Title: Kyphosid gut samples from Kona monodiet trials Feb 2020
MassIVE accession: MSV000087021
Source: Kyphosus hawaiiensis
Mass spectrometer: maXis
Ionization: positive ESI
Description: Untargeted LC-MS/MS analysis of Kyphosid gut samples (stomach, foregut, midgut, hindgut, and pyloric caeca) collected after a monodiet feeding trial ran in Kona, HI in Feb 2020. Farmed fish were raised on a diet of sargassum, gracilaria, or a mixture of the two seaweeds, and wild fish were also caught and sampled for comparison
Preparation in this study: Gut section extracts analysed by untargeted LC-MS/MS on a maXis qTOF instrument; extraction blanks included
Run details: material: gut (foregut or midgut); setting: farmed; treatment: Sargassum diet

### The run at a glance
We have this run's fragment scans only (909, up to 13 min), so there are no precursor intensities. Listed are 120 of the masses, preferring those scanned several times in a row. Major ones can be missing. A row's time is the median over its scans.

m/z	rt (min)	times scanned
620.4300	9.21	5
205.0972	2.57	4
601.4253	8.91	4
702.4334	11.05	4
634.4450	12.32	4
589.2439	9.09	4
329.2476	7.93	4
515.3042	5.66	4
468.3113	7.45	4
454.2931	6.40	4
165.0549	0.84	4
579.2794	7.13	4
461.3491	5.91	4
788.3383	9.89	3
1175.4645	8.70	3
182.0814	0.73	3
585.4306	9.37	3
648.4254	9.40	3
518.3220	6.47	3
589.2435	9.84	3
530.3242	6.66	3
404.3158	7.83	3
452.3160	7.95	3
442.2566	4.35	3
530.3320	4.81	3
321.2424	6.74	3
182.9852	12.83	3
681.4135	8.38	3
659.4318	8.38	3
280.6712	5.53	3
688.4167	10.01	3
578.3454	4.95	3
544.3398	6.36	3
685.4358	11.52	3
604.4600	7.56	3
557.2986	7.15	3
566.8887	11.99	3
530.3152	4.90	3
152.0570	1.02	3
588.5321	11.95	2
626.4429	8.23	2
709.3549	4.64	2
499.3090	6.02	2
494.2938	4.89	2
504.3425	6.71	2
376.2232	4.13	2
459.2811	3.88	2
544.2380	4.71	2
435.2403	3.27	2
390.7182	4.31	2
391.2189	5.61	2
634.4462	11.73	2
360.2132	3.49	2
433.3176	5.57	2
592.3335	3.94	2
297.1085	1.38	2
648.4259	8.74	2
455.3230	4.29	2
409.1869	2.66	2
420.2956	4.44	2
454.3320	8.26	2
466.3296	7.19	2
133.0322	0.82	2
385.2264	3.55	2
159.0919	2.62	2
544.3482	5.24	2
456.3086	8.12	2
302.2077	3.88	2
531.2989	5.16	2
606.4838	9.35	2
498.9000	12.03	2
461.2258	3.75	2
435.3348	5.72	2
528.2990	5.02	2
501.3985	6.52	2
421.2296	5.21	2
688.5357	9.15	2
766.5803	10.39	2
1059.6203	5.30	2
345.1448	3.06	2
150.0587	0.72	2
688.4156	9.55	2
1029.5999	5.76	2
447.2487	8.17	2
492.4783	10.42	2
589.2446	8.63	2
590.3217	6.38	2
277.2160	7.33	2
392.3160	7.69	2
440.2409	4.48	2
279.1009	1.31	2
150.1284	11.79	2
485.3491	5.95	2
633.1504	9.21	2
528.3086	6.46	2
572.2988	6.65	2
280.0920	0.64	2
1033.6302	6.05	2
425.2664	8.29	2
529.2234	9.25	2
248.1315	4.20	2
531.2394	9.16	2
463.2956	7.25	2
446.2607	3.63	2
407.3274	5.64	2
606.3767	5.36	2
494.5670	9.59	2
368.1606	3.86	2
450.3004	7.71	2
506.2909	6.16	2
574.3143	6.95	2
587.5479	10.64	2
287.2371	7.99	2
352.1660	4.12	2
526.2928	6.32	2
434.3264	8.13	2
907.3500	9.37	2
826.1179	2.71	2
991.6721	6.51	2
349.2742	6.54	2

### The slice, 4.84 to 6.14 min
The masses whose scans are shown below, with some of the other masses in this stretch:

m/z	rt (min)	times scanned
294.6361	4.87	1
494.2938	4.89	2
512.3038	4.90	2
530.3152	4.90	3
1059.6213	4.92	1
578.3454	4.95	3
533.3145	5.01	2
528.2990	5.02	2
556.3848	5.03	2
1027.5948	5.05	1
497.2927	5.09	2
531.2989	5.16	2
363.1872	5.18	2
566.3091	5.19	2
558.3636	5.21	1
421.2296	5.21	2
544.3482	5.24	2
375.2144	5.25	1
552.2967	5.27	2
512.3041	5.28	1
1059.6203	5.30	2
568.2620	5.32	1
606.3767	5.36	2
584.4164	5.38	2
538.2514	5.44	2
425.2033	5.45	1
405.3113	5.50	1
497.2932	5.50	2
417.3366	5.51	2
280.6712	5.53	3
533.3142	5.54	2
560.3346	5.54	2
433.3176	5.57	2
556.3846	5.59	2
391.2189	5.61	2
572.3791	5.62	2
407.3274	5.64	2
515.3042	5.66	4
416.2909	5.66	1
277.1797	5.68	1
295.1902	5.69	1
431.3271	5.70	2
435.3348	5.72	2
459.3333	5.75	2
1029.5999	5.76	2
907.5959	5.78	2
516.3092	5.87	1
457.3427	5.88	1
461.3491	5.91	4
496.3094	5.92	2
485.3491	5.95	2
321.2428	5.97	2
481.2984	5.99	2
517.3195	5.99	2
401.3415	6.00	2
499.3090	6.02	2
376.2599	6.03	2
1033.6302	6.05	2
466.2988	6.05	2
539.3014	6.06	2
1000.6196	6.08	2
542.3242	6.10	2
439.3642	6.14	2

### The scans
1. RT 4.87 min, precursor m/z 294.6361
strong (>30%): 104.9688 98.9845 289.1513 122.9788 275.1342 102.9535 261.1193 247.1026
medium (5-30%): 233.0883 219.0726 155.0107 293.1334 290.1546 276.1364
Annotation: No confident formula. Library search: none.

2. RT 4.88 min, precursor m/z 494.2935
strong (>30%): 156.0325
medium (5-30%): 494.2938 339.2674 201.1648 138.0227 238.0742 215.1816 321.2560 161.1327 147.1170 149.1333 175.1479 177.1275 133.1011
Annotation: C27H44NO5S+; most likely C27H47NO7S as [M+H-2H2O]+. No structure assigned. Likely class: Steroids and steroid derivatives.
Structure candidates for C27H47NO7S [M+H-2H2O]+, most likely first: CC(CCC(=O)NC(CO)CS(=O)(=O)O)C1CCC2C3C(O)CC4CC(O)CCC4(C)C3CCC12C (in silico) (0.11); CC(CCC(=O)NCC(O)CS(=O)(=O)O)C1CCC2C3C(O)CC4CC(O)CCC4(C)C3CCC12C (in silico) (0.08); CC(CCC(=O)NC(CO)CS(=O)(=O)O)C1CCC2C3CCC4CC(O)CCC4(C)C3CC(O)C12C (0.04); other (0.77)
Peaks: 494.2938: C27H44NO5S+ (precursor); 238.0742: C8H16NO5S+; 201.1648: C15H21+; 177.1275: C12H17O+; 175.1479: C13H19+; 161.1327: C12H17+; 156.0325: C3H10NO4S+; 149.1333: C11H17+; 147.1170: C11H15+; 138.0227: C3H8NO3S+; 133.1011: C10H13+

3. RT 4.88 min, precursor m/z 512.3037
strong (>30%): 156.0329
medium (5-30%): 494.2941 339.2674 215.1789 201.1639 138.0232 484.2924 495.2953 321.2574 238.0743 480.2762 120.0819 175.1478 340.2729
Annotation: Comes out with scan 2, and together they fit one molecule, C27H47NO7S, as [M+H-2H2O]+ there and [M+H-H2O]+ here. The ion is then C27H46NO6S+.
Peaks: 494.2941: C27H44NO5S+ (loss of H2O); 238.0743: C8H16NO5S+; 201.1639: C15H21+; 175.1478: C13H19+; 156.0329: C3H10NO4S+; 138.0232: C3H8NO3S+; 120.0819: C8H10N+

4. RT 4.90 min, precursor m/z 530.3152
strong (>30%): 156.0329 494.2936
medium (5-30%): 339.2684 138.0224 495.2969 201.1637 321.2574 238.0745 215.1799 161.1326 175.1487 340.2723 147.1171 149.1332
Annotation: Appears at about the same time as scan 2, and together they fit one molecule, C27H47NO7S, as [M+H-2H2O]+ there and [M+H]+ here. The ion is then C27H48NO7S+.
Peaks: 494.2936: C27H44NO5S+ (loss of 2 H2O); 339.2684: C24H35O+; 238.0745: C8H16NO5S+; 215.1799: C16H23+; 201.1637: C15H21+; 175.1487: C13H19+; 161.1326: C12H17+; 156.0329: C3H10NO4S+; 149.1332: C11H17+; 147.1171: C11H15+; 138.0224: C3H8NO3S+

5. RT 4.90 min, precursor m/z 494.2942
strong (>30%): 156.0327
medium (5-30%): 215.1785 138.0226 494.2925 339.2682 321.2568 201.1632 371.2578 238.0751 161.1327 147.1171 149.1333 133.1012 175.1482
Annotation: C27H44NO5S+; most likely C27H47NO7S as [M+H-2H2O]+. No structure assigned. Likely class: Steroids and steroid derivatives.
Structure candidates for C27H47NO7S [M+H-2H2O]+, most likely first: CC(CCC(=O)NC(CO)CS(=O)(=O)O)C1CCC2C3C(O)CC4CC(O)CCC4(C)C3CCC12C (in silico) (0.11); CC(CCC(=O)NCC(O)CS(=O)(=O)O)C1CCC2C3C(O)CC4CC(O)CCC4(C)C3CCC12C (in silico) (0.08); CC(CCC(=O)NC(CO)CS(=O)(=O)O)C1CCC2C3CCC4CC(O)CCC4(C)C3CC(O)C12C (0.04); other (0.77)
Peaks: 494.2925: C27H44NO5S+ (precursor); 238.0751: C8H16NO5S+; 175.1482: C13H19+; 161.1327: C12H17+; 156.0327: C3H10NO4S+; 149.1333: C11H17+; 147.1171: C11H15+; 138.0226: C3H8NO3S+; 133.1012: C10H13+

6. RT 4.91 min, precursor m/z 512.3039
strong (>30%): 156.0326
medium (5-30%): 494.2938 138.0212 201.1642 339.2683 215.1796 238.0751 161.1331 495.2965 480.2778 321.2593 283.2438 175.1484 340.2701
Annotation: Appears at about the same time as scan 2, and together they fit one molecule, C27H47NO7S, as [M+H-2H2O]+ there and [M+H-H2O]+ here. So this ion is probably C27H46NO6S+.
Peaks: 494.2938: C27H44NO5S+ (loss of H2O); 339.2683: C24H35O+; 321.2593: C24H33+; 238.0751: C8H16NO5S+; 215.1796: C16H23+; 201.1642: C15H21+; 175.1484: C13H19+; 161.1331: C12H17+; 156.0326: C3H10NO4S+

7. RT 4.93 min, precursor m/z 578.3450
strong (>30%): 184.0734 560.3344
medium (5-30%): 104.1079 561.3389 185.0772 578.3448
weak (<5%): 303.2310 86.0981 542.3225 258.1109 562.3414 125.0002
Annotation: C28H53NO9P+; most likely C28H52NO9P as [M+H]+. No structure assigned. Likely class: Glycerophospholipids.
Peaks: 578.3448: C28H53NO9P+ (precursor); 184.0734: C5H15NO4P+; 104.1079: C5H14NO+

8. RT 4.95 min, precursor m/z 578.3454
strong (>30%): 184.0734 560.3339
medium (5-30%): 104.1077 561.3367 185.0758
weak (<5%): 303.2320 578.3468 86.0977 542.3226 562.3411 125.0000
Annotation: C28H53NO9P+; most likely C28H52NO9P as [M+H]+. No structure assigned. Likely class: Glycerophospholipids.
Peaks: 578.3468: C28H53NO9P+ (precursor); 303.2320: C20H31O2+; 184.0734: C5H15NO4P+; 104.1077: C5H14NO+

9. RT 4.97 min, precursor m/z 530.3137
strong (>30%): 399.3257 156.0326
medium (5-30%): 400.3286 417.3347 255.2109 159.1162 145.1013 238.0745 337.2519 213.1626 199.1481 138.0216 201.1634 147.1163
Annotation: Appears at about the same time as scan 2, and the two masses fit one molecule, C27H47NO7S, as [M+H-2H2O]+ there and [M+H]+ here. So this ion is probably C27H48NO7S+.

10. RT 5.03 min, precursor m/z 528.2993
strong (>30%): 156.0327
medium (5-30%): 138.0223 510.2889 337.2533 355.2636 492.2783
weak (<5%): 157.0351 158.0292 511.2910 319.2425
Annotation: The ion is C27H46NO7S+. Likely class: Steroids and steroid derivatives.
Peaks: 510.2889: C27H44NO6S+ (loss of H2O); 492.2783: C27H42NO5S+ (loss of 2 H2O); 355.2636: C24H35O2+; 337.2533: C24H33O+; 158.0292: C2H8NO7+; 156.0327: C3H10NO4S+; 138.0223: C3H8NO3S+

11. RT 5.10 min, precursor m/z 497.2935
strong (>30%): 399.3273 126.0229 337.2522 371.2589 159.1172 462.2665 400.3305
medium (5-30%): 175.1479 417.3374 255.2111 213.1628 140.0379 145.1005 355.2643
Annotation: The ion is C27H45O6S+. Likely class: Steroids and steroid derivatives.
Peaks: 417.3374: C27H45O3+ (loss of SO3); 399.3273: C27H43O2+ (loss of H2O4S); 371.2589: C24H35O3+; 355.2643: C24H35O2+; 255.2111: C19H27+; 175.1479: C13H19+; 159.1172: C12H15+

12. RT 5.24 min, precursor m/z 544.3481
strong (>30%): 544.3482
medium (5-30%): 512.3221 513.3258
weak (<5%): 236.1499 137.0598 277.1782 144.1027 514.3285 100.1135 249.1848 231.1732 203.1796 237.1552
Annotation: Losses from the precursor: CH4O to 512.3221. Fragments with one fitting formula: 144.1027 C7H14NO2+. No confident formula. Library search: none.

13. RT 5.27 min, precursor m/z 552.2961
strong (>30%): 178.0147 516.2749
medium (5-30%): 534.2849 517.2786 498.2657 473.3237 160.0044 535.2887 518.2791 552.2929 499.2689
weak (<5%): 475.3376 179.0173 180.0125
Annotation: C27H47NNaO7S+; most likely C27H47NO7S as [M+Na]+. No structure assigned. Likely class: Steroids and steroid derivatives.
Structure candidates for C27H47NO7S [M+Na]+, most likely first: CC(CCC(=O)NC(CO)CS(=O)(=O)O)C1CCC2C3CCC4CC(O)CCC4(C)C3CC(O)C12C (0.30); CC(CCC(=O)NC(CO)CS(=O)(=O)O)C1CCC2C3C(O)CC4CC(O)CCC4(C)C3CCC12C (in silico) (0.11); other (0.59)

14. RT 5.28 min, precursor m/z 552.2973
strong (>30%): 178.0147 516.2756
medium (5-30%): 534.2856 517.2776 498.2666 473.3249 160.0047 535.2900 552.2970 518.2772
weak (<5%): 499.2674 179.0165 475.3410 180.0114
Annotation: C27H47NNaO7S+; most likely C27H47NO7S as [M+Na]+. No structure assigned. Likely class: Steroids and steroid derivatives.
Structure candidates for C27H47NO7S [M+Na]+, most likely first: CC(CCC(=O)NC(CO)CS(=O)(=O)O)C1CCC2C3CCC4CC(O)CCC4(C)C3CC(O)C12C (0.30); CC(CCC(=O)NC(CO)CS(=O)(=O)O)C1CCC2C3C(O)CC4CC(O)CCC4(C)C3CCC12C (in silico) (0.11); other (0.59)
Peaks: 552.2970: C27H47NNaO7S+ (precursor); 473.3249: C27H46NaO5+ (loss of HNO2S); 160.0047: C3H7NNaO3S+

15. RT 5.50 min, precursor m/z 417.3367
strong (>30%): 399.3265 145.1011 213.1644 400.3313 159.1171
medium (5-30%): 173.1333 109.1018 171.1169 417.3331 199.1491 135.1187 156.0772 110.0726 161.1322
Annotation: The ion is C27H45O3+. Likely class: Steroids and steroid derivatives.
Peaks: 417.3331: C27H45O3+ (precursor); 399.3265: C27H43O2+ (loss of H2O); 213.1644: C16H21+; 199.1491: C15H19+; 173.1333: C13H17+; 171.1169: C13H15+; 161.1322: C12H17+; 159.1171: C12H15+; 145.1011: C11H13+; 109.1018: C8H13+

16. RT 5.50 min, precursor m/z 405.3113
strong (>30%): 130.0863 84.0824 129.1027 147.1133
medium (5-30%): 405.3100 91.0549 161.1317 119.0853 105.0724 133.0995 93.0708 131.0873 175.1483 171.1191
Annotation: A weak lead: FA 18:4 amide of lysine, C24H40N2O3, [M+H]+.
Peaks: 405.3100: C24H41N2O3+ (precursor); 175.1483: C13H19+; 147.1133: C6H15N2O2+; 130.0863: C6H12NO2+; 129.1027: C6H13N2O+; 119.0853: C9H11+; 93.0708: C7H9+; 91.0549: C7H7+

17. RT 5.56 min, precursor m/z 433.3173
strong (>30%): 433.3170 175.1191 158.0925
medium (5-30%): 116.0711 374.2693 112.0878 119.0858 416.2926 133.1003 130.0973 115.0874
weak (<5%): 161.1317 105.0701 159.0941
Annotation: C24H41N4O3+; most likely C24H40N4O3 as [M+H]+. No structure assigned. Likely class: Carboxylic acids and derivatives.
Peaks: 433.3170: C24H41N4O3+ (precursor); 416.2926: C24H38N3O3+ (loss of NH3); 374.2693: C23H36NO3+ (loss of CH5N3); 175.1191: C6H15N4O2+; 158.0925: C6H12N3O2+; 130.0973: C5H12N3O+; 119.0858: C9H11+; 116.0711: C5H10NO2+; 115.0874: C5H11N2O+; 112.0878: C5H10N3+; 105.0701: C8H9+

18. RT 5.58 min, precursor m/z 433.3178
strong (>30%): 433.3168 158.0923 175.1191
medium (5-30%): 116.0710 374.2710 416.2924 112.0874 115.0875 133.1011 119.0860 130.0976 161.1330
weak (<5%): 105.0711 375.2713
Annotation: C24H41N4O3+; most likely C24H40N4O3 as [M+H]+. No structure assigned. Likely class: Carboxylic acids and derivatives.
Peaks: 433.3168: C24H41N4O3+ (precursor); 416.2924: C24H38N3O3+ (loss of NH3); 374.2710: C23H36NO3+ (loss of CH5N3); 175.1191: C6H15N4O2+; 161.1330: C12H17+; 158.0923: C6H12N3O2+; 133.1011: C10H13+; 130.0976: C5H12N3O+; 119.0860: C9H11+; 116.0710: C5H10NO2+; 115.0875: C5H11N2O+; 112.0874: C5H10N3+; 105.0711: C8H9+

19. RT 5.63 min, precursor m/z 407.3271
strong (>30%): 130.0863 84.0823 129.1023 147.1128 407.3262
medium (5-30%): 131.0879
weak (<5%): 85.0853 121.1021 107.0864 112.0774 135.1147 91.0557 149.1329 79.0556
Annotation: C24H43N2O3+; most likely C24H42N2O3 as [M+H]+. No structure assigned.
Peaks: 407.3262: C24H43N2O3+ (precursor); 147.1128: C6H15N2O2+; 130.0863: C6H12NO2+; 129.1023: C6H13N2O+; 121.1021: C9H13+

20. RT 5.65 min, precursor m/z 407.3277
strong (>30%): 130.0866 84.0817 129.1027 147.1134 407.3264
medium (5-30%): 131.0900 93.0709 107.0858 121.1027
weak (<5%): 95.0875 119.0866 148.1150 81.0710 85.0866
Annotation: C24H43N2O3+; most likely C24H42N2O3 as [M+H]+. No structure assigned.
Peaks: 407.3264: C24H43N2O3+ (precursor); 147.1134: C6H15N2O2+; 130.0866: C6H12NO2+; 129.1027: C6H13N2O+; 107.0858: C8H11+; 93.0709: C7H9+; 84.0817: C5H10N+

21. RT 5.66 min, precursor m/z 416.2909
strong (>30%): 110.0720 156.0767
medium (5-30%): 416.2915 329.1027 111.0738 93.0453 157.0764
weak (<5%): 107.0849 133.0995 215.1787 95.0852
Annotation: C24H38N3O3+; most likely C24H37N3O3 as [M+H]+. No structure assigned. Likely class: Carboxylic acids and derivatives.
Peaks: 416.2915: C24H38N3O3+ (precursor); 157.0764: C10H9N2+; 156.0767: C6H10N3O2+; 110.0720: C5H8N3+; 107.0849: C8H11+; 93.0453: C5H5N2+

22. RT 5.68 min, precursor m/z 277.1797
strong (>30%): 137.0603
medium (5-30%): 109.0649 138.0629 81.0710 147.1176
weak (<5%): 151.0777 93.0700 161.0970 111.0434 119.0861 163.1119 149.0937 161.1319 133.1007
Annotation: The ion is C17H25O3+.
Peaks: 147.1176: C11H15+ (loss of C6H10O3); 137.0603: C8H9O2+ (loss of C9H16O); 109.0649: C7H9O+ (loss of C10H16O2); 81.0710: C6H9+ (loss of C11H16O3)

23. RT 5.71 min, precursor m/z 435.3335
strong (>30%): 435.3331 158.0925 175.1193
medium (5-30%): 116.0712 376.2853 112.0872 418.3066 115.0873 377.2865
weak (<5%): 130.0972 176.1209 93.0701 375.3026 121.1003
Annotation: C24H43N4O3+; most likely C24H42N4O3 as [M+H]+. No structure assigned. Likely class: Carboxylic acids and derivatives.
Peaks: 435.3331: C24H43N4O3+ (precursor); 418.3066: C24H40N3O3+ (loss of NH3); 376.2853: C23H38NO3+ (loss of CH5N3); 375.3026: C23H39N2O2+ (loss of CH4N2O); 175.1193: C6H15N4O2+; 158.0925: C6H12N3O2+; 130.0972: C5H12N3O+; 116.0712: C5H10NO2+; 115.0873: C5H11N2O+; 112.0872: C5H10N3+; 93.0701: C7H9+

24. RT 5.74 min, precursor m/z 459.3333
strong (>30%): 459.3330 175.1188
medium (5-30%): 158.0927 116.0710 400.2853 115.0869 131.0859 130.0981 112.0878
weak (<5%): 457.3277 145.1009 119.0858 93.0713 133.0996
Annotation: C26H43N4O3+; most likely C26H42N4O3 as [M+H]+. No structure assigned. Likely class: Carboxylic acids and derivatives.
Peaks: 400.2853: C25H38NO3+ (loss of CH5N3); 175.1188: C6H15N4O2+; 158.0927: C6H12N3O2+; 145.1009: C11H13+; 131.0859: C10H11+; 130.0981: C5H12N3O+; 119.0858: C9H11+; 116.0710: C5H10NO2+; 115.0869: C5H11N2O+; 112.0878: C5H10N3+

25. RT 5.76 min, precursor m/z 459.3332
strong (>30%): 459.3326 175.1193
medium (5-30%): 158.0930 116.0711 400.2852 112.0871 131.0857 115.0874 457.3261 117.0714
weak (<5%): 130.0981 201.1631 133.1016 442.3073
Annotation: C26H43N4O3+; most likely C26H42N4O3 as [M+H]+. No structure assigned. Likely class: Carboxylic acids and derivatives.
Peaks: 442.3073: C26H40N3O3+ (loss of NH3); 400.2852: C25H38NO3+ (loss of CH5N3); 175.1193: C6H15N4O2+; 158.0930: C6H12N3O2+; 133.1016: C10H13+; 131.0857: C10H11+; 130.0981: C5H12N3O+; 116.0711: C5H10NO2+; 115.0874: C5H11N2O+; 112.0871: C5H10N3+

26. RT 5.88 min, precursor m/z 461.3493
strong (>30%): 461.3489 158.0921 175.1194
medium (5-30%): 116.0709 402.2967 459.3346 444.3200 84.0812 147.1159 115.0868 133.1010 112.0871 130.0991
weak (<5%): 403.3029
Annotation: FA 20:4 amide of arginine, C26H44N4O3, [M+H]+ (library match). (N-acyl amide).
Peaks: 461.3489: C26H45N4O3+ (precursor); 175.1194: C6H15N4O2+; 158.0921: C6H12N3O2+; 133.1010: C10H13+; 116.0709: C5H10NO2+; 115.0868: C5H11N2O+; 112.0871: C5H10N3+

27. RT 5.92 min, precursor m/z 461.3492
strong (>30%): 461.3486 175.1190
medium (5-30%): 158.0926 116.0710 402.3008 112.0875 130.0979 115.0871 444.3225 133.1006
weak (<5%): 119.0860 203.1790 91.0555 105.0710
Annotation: [M+H]+ of FA 20:4 amide of arginine, C26H44N4O3; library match, given at the level the spectrum supports. Double-bond position and branching are not determined. Class: N-acyl amide.
Peaks: 461.3486: C26H45N4O3+ (precursor); 444.3225: C26H42N3O3+ (loss of NH3); 402.3008: C25H40NO3+ (loss of CH5N3); 175.1190: C6H15N4O2+; 158.0926: C6H12N3O2+; 130.0979: C5H12N3O+; 119.0860: C9H11+; 116.0710: C5H10NO2+; 115.0871: C5H11N2O+; 112.0875: C5H10N3+; 105.0710: C8H9+

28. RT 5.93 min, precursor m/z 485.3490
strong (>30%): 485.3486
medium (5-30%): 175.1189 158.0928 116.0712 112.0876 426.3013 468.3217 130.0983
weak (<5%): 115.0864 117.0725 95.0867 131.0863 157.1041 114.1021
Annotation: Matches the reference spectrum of FA 22:6 amide of arginine: C28H44N4O3, ion [M+H]+. Compound class: N-acyl amide.
Peaks: 485.3486: C28H45N4O3+ (precursor); 426.3013: C27H40NO3+ (loss of CH5N3); 175.1189: C6H15N4O2+; 158.0928: C6H12N3O2+; 131.0863: C10H11+; 130.0983: C5H12N3O+; 116.0712: C5H10NO2+; 115.0864: C5H11N2O+; 114.1021: C5H12N3+; 112.0876: C5H10N3+; 95.0867: C7H11+

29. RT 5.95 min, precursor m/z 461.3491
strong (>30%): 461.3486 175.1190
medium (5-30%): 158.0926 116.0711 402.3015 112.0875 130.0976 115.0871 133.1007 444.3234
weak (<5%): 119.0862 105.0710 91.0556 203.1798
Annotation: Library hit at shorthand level: FA 20:4 amide of arginine | C26H44N4O3 | [M+H]+. Belongs to N-acyl amide.
Peaks: 461.3486: C26H45N4O3+ (precursor); 444.3234: C26H42N3O3+ (loss of NH3); 402.3015: C25H40NO3+ (loss of CH5N3); 203.1798: C15H23+; 175.1190: C6H15N4O2+; 158.0926: C6H12N3O2+; 133.1007: C10H13+; 130.0976: C5H12N3O+; 119.0862: C9H11+; 116.0711: C5H10NO2+; 115.0871: C5H11N2O+; 112.0875: C5H10N3+; 105.0710: C8H9+

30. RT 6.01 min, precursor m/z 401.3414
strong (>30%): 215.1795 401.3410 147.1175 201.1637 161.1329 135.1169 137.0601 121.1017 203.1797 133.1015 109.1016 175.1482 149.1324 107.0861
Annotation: The ion is C27H45O2+. Likely class: Steroids and steroid derivatives.
Structure candidates, most likely first: CC(CCCC(CO)CO)C1CCC2C3C(O)CC4CC(O)CCC4(C)C3CCC12C as [M+H-2H2O]+ (0.07); 3beta-Hydroxy-5beta-cholestan-26-oic acid, CC(CCCC(C)C1CCC2C3CCC4CC(O)CCC4(C)C3CCC12C)C(=O)O as [M+H-H2O]+ (0.03); CC(CCCC(CO)CO)C1CCC2C3CCC4CC(O)CCC4(C)C3CC(O)C12C as [M+H-2H2O]+ (in silico) (0.03); other (0.87)
Peaks: 401.3410: C27H45O2+ (precursor); 215.1795: C16H23+ (loss of C11H22O2); 203.1797: C15H23+ (loss of C12H22O2); 201.1637: C15H21+; 175.1482: C13H19+; 161.1329: C12H17+; 149.1324: C11H17+; 147.1175: C11H15+; 137.0601: C8H9O2+; 135.1169: C10H15+; 133.1015: C10H13+; 121.1017: C9H13+; 109.1016: C8H13+; 107.0861: C8H11+

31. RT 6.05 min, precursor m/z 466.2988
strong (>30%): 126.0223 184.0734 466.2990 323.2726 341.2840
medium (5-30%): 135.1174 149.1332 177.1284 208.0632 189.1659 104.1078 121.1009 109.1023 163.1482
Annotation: Formula only (level 4): ion C26H44NO4S+; adduct uncertain.
Peaks: 466.2990: C26H44NO4S+ (precursor); 341.2840: C24H37O+ (loss of C2H7NO3S); 177.1284: C12H17O+; 163.1482: C12H19+; 149.1332: C11H17+; 135.1174: C10H15+; 126.0223: C2H8NO3S+; 121.1009: C9H13+; 109.1023: C8H13+; 104.1078: C5H14NO+

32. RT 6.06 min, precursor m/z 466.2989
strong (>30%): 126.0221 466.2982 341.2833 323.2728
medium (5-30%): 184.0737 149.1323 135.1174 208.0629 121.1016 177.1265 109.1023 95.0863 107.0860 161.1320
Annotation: The ion is C26H44NO4S+. Likely class: Steroids and steroid derivatives.
Peaks: 466.2982: C26H44NO4S+ (precursor); 149.1323: C11H17+; 135.1174: C10H15+; 126.0221: C2H8NO3S+; 121.1016: C9H13+; 109.1023: C8H13+; 107.0860: C8H11+; 95.0863: C7H11+

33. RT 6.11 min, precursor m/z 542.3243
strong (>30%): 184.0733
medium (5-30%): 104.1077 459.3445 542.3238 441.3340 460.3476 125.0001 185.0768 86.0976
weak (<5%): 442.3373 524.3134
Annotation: Level 3: LPC 20:5 | C28H48NO7P | [M+H]+.
Peaks: 542.3238: C28H49NO7P+ (precursor); 184.0733: C5H15NO4P+; 125.0001: C2H6O4P+; 104.1077: C5H14NO+; 86.0976: C5H12N+

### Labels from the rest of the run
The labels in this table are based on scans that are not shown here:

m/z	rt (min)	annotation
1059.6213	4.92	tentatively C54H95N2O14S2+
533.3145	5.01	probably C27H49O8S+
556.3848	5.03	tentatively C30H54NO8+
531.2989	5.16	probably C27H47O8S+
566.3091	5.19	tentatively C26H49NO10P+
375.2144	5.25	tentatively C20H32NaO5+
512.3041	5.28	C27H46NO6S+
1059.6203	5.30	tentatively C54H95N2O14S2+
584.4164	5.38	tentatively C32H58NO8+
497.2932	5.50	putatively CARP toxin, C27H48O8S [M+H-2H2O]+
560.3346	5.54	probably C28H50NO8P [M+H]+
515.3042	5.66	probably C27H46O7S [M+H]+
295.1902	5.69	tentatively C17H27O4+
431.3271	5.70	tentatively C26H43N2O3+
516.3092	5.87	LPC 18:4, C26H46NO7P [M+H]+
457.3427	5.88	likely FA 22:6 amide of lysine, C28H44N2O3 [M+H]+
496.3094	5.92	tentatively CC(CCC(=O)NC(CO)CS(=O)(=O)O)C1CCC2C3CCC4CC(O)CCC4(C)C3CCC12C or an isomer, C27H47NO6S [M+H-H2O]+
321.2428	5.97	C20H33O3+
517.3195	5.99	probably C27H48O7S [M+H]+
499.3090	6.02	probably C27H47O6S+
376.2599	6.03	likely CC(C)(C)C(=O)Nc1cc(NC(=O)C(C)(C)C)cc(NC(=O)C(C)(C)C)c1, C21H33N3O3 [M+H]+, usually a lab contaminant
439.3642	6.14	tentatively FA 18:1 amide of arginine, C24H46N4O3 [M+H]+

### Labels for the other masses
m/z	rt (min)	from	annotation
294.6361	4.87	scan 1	no label
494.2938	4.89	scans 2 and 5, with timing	probably [M+H-2H2O]+ of the molecule that gives 530.3152 (C27H47NO7S)
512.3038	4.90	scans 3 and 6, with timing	probably [M+H-H2O]+ of the molecule that gives 530.3152 (C27H47NO7S)
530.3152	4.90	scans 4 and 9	probably C27H47NO7S [M+H]+
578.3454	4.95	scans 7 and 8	probably C28H52NO9P [M+H]+
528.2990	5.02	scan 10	C27H46NO7S+
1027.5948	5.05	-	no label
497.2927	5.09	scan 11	C27H45O6S+
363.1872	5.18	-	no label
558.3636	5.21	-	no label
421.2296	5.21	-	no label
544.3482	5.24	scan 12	no label
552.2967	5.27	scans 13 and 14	probably C27H47NO7S [M+Na]+
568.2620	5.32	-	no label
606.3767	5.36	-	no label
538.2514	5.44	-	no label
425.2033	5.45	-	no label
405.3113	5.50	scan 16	tentatively FA 18:4 amide of lysine, C24H40N2O3 [M+H]+
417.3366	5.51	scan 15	C27H45O3+
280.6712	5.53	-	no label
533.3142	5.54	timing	probably [M+H]+ of the molecule that gives 497.2932 (putatively CARP toxin)
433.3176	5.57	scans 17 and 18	probably C24H40N4O3 [M+H]+
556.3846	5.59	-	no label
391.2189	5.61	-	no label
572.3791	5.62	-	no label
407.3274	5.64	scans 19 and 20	probably C24H42N2O3 [M+H]+
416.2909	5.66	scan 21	probably C24H37N3O3 [M+H]+
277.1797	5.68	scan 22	C17H25O3+
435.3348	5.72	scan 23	probably C24H42N4O3 [M+H]+
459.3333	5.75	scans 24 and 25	probably C26H42N4O3 [M+H]+
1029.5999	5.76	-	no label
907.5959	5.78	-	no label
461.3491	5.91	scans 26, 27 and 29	putatively FA 20:4 amide of arginine, C26H44N4O3 [M+H]+
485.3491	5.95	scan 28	putatively FA 22:6 amide of arginine, C28H44N4O3 [M+H]+
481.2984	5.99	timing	probably [M+H-2H2O]+ of the molecule that gives 517.3195 (C27H48O7S)
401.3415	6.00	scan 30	C27H45O2+
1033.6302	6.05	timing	probably [2M+H]+ of the molecule that gives 517.3195 (C27H48O7S)
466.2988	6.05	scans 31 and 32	C26H44NO4S+
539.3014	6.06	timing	probably [M+Na]+ of the molecule that gives 517.3195 (C27H48O7S)
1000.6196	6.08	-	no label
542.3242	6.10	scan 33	LPC 20:5, C28H48NO7P [M+H]+

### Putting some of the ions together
- At 4.90 min, 3 masses probably come from one molecule, C27H47NO7S: 530.3152 [M+H]+, 512.3038 [M+H-H2O]+ and 494.2938 [M+H-2H2O]+.
- At 5.50 min, 2 masses probably come from one molecule, putatively CARP toxin (C27H48O8S): 497.2932 [M+H-2H2O]+ and 533.3142 [M+H]+.
- At 5.99 min, 4 masses probably come from one molecule, C27H48O7S: 517.3195 [M+H]+, 539.3014 [M+Na]+, 481.2984 [M+H-2H2O]+ and 1033.6302 [2M+H]+.